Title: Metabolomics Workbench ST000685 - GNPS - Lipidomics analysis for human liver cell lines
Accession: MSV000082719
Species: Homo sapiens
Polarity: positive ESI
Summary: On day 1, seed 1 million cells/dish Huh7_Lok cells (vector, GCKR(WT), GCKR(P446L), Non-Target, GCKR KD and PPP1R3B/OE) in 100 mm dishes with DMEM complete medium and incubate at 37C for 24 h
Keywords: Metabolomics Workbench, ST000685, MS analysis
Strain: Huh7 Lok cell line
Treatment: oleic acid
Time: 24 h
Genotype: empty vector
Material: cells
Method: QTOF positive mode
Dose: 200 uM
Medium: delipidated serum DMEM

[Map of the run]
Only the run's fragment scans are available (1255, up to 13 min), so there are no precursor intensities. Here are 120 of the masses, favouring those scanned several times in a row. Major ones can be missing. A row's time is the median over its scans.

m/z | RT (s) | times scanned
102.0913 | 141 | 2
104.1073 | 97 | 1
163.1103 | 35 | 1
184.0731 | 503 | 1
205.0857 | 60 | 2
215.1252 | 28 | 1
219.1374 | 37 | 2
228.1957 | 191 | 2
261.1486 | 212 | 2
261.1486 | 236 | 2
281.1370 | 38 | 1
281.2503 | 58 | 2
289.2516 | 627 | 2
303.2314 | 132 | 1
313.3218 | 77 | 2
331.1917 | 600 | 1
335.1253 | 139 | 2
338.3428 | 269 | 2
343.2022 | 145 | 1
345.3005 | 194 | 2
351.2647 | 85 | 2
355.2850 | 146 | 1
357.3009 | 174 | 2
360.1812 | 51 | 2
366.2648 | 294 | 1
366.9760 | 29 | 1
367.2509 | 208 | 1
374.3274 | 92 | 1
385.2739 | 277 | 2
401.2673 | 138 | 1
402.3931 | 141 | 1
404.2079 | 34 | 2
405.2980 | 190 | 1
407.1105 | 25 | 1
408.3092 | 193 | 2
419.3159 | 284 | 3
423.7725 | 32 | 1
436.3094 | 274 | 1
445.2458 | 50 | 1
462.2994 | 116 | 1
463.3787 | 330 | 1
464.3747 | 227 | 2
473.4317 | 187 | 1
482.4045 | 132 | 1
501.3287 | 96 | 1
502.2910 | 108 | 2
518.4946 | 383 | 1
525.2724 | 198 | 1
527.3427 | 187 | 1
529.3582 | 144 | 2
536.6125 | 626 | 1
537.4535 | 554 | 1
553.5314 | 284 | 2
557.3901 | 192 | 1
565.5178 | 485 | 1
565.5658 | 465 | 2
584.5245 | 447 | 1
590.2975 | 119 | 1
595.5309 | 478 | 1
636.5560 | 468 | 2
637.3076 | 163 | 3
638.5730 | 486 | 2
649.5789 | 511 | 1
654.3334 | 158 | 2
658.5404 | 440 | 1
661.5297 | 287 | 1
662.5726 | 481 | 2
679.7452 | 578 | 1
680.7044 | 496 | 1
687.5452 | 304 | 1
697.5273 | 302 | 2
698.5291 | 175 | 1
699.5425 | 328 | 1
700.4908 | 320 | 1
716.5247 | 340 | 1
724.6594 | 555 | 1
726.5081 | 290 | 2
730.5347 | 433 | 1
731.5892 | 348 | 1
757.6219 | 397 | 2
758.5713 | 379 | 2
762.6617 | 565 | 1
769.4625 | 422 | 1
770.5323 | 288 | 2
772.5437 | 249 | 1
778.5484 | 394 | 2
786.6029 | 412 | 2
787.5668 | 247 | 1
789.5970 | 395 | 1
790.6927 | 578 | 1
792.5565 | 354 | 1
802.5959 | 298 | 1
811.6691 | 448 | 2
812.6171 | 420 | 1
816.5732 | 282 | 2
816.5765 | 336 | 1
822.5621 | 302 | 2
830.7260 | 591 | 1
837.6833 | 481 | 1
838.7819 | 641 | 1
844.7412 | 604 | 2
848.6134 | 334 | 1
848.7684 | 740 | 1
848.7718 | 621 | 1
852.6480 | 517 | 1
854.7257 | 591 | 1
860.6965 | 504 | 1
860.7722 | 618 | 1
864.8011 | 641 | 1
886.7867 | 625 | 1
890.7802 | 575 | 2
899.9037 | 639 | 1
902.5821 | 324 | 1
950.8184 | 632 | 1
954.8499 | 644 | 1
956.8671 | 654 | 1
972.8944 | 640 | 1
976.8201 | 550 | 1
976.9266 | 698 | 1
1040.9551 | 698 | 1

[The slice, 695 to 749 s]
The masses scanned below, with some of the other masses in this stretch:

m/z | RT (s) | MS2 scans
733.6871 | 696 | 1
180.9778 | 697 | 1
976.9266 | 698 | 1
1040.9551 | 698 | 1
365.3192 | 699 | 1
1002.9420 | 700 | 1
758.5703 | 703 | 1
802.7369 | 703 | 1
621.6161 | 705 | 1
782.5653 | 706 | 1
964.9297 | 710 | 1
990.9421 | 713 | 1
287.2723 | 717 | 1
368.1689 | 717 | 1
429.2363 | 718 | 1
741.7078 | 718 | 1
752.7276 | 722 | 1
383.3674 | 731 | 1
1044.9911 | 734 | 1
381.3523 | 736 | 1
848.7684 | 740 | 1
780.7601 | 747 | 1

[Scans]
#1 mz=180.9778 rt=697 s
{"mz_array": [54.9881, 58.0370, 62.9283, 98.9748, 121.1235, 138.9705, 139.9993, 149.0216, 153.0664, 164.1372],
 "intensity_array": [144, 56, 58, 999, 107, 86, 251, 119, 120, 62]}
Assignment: Likely inorganic or metal-containing ion. Estimated probability 0.80.

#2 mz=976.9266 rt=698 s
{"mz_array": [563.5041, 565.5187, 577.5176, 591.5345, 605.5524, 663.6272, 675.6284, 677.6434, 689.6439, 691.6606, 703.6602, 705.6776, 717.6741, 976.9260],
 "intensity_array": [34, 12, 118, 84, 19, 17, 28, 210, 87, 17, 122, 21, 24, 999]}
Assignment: Level 3: TG 59:1 | C62H118O6 | [M+NH4]+.
Peaks:
m/z 976.9260 precursor
m/z 717.6741 C47H89O4+
m/z 705.6776 C46H89O4+
m/z 703.6602 C46H87O4+
m/z 691.6606 C45H87O4+
m/z 689.6439 C45H85O4+
m/z 677.6434 C44H85O4+
m/z 675.6284 C44H83O4+
m/z 663.6272 C43H83O4+
m/z 605.5524 C39H73O4+
m/z 591.5345 C38H71O4+
m/z 577.5176 C37H69O4+
m/z 565.5187 C36H69O4+
m/z 563.5041 C36H67O4+

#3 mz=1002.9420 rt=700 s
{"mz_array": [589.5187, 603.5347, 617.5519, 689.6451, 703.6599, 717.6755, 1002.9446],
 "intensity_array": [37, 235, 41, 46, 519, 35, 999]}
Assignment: triacylglycerol; TG 61:2; C64H120O6; [M+NH4]+. Sum composition; the individual chains are not resolved.
Peaks:
m/z 1002.9446 precursor
m/z 717.6755 C47H89O4+
m/z 703.6599 C46H87O4+
m/z 689.6451 C45H85O4+
m/z 617.5519 C40H73O4+
m/z 603.5347 C39H71O4+
m/z 589.5187 C38H69O4+

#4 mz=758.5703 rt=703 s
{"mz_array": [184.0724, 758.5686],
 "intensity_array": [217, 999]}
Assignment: [M+H]+ of PC 34:2, C42H80NO8P. Estimated probability 0.95.
Peaks:
m/z 758.5686 precursor
m/z 184.0724 C5H15NO4P+

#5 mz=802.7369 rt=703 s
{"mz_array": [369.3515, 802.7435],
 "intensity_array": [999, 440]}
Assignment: A weak lead: CE 28:4, C55H92O2, [M+NH4]+. Estimated probability 0.70.
Peaks:
m/z 802.7435 precursor
m/z 369.3515 C27H45+

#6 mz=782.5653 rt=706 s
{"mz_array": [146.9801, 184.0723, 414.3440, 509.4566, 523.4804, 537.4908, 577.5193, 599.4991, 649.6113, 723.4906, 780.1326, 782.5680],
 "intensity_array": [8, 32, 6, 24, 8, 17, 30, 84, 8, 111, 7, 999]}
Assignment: [M+Na]+ of PC 34:1, C42H82NO8P. Estimated probability 0.92.
Peaks:
m/z 782.5680 precursor
m/z 723.4906 C39H73NaO8P+ (C3H9N lost)
m/z 649.6113 C40H82NaO4+
m/z 523.4804 C35H64NaO+

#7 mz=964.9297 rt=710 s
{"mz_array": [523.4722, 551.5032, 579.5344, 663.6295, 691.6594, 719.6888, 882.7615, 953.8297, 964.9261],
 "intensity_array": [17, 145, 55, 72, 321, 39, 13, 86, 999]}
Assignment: [M+NH4]+ of TG 58:0, C61H118O6 (rule-based lipid annotation).
Peaks:
m/z 964.9261 precursor
m/z 719.6888 C47H91O4+
m/z 691.6594 C45H87O4+
m/z 663.6295 C43H83O4+
m/z 579.5344 C37H71O4+
m/z 551.5032 C35H67O4+

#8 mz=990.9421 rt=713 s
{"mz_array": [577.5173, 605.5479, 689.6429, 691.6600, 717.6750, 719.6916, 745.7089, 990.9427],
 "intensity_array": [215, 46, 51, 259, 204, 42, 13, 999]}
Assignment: Lipid: TG 60:1 (C63H120O6, [M+NH4]+).
Peaks:
m/z 990.9427 precursor
m/z 745.7089 C49H93O4+
m/z 719.6916 C47H91O4+
m/z 717.6750 C47H89O4+
m/z 691.6600 C45H87O4+
m/z 689.6429 C45H85O4+
m/z 605.5479 C39H73O4+
m/z 577.5173 C37H69O4+

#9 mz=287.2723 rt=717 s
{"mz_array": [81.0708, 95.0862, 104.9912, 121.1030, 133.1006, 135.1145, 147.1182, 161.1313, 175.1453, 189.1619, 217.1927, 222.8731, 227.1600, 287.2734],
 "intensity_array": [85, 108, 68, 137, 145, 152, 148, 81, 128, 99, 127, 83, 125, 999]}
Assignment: Small ions: 133.1006 C10H13+, 95.0862 C7H11+, 81.0708 C6H9+. Formula: undetermined. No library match.

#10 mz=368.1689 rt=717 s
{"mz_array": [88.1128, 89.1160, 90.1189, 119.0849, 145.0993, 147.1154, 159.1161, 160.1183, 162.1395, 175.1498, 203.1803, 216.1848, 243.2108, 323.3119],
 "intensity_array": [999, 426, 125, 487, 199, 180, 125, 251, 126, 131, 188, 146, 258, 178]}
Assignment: Small ions: 159.1161 C12H15+, 119.0849 C9H11+, 88.1128 C5H14N+. Formula: undetermined. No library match.

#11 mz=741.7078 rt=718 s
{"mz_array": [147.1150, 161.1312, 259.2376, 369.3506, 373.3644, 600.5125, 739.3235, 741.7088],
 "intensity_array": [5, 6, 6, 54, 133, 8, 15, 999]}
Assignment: Candidate ion formulas, none certain: C45H93N2O5+ 0.49; C50H93O3+ 0.20. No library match.

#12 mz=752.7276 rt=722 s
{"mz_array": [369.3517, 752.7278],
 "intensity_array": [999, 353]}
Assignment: Level 3: CE 24:1 | C51H90O2 | [M+NH4]+.
Peaks:
m/z 752.7278 precursor
m/z 369.3517 C27H45+

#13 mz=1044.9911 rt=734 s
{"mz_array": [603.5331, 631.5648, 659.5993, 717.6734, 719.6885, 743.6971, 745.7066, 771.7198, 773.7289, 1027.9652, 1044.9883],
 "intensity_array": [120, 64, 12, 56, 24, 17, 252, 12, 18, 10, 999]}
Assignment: Best ion formula, uncertain: C67H130NO6+.
Peaks:
m/z 1044.9883 precursor
m/z 1027.9652 C67H127O6+ (NH3 lost)
m/z 771.7198 C51H95O4+
m/z 745.7066 C49H93O4+
m/z 719.6885 C47H91O4+
m/z 717.6734 C47H89O4+
m/z 659.5993 C43H79O4+
m/z 631.5648 C41H75O4+
m/z 603.5331 C39H71O4+

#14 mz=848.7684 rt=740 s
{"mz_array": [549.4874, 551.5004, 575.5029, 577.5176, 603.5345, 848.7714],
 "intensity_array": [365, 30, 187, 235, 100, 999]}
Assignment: Level 3: TG 50:2 | C53H98O6 | [M+NH4]+. Sum composition; the individual chains are not resolved.
Peaks:
m/z 848.7714 precursor
m/z 603.5345 C39H71O4+
m/z 577.5176 C37H69O4+
m/z 575.5029 C37H67O4+
m/z 551.5004 C35H67O4+
m/z 549.4874 C35H65O4+

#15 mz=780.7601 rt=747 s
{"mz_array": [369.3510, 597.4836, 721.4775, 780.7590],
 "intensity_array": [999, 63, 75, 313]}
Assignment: Probably CE 26:1, C53H94O2, as [M+NH4]+. Estimated probability 0.75.
Peaks:
m/z 780.7590 precursor
m/z 369.3510 C27H45+

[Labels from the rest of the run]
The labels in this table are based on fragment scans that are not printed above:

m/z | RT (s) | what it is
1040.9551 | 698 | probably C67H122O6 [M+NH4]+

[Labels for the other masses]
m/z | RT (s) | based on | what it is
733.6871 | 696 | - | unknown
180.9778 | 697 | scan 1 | probably an inorganic or metal-containing ion
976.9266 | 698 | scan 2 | TG 59:1, C62H118O6 [M+NH4]+
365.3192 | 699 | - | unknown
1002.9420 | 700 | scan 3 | TG 61:2, C64H120O6 [M+NH4]+
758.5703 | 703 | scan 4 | PC 34:2, C42H80NO8P [M+H]+
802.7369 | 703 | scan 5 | tentatively CE 28:4, C55H92O2 [M+NH4]+
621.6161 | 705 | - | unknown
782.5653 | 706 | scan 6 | PC 34:1, C42H82NO8P [M+Na]+
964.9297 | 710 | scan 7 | TG 58:0, C61H118O6 [M+NH4]+
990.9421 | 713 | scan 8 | TG 60:1, C63H120O6 [M+NH4]+
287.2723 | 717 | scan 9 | unknown
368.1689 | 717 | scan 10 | unknown
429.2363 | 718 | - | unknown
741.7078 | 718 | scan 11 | unknown
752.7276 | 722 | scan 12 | CE 24:1, C51H90O2 [M+NH4]+
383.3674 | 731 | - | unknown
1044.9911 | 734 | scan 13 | tentatively C67H130NO6+
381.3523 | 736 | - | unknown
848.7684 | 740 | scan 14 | TG 50:2, C53H98O6 [M+NH4]+
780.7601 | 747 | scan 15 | likely CE 26:1, C53H94O2 [M+NH4]+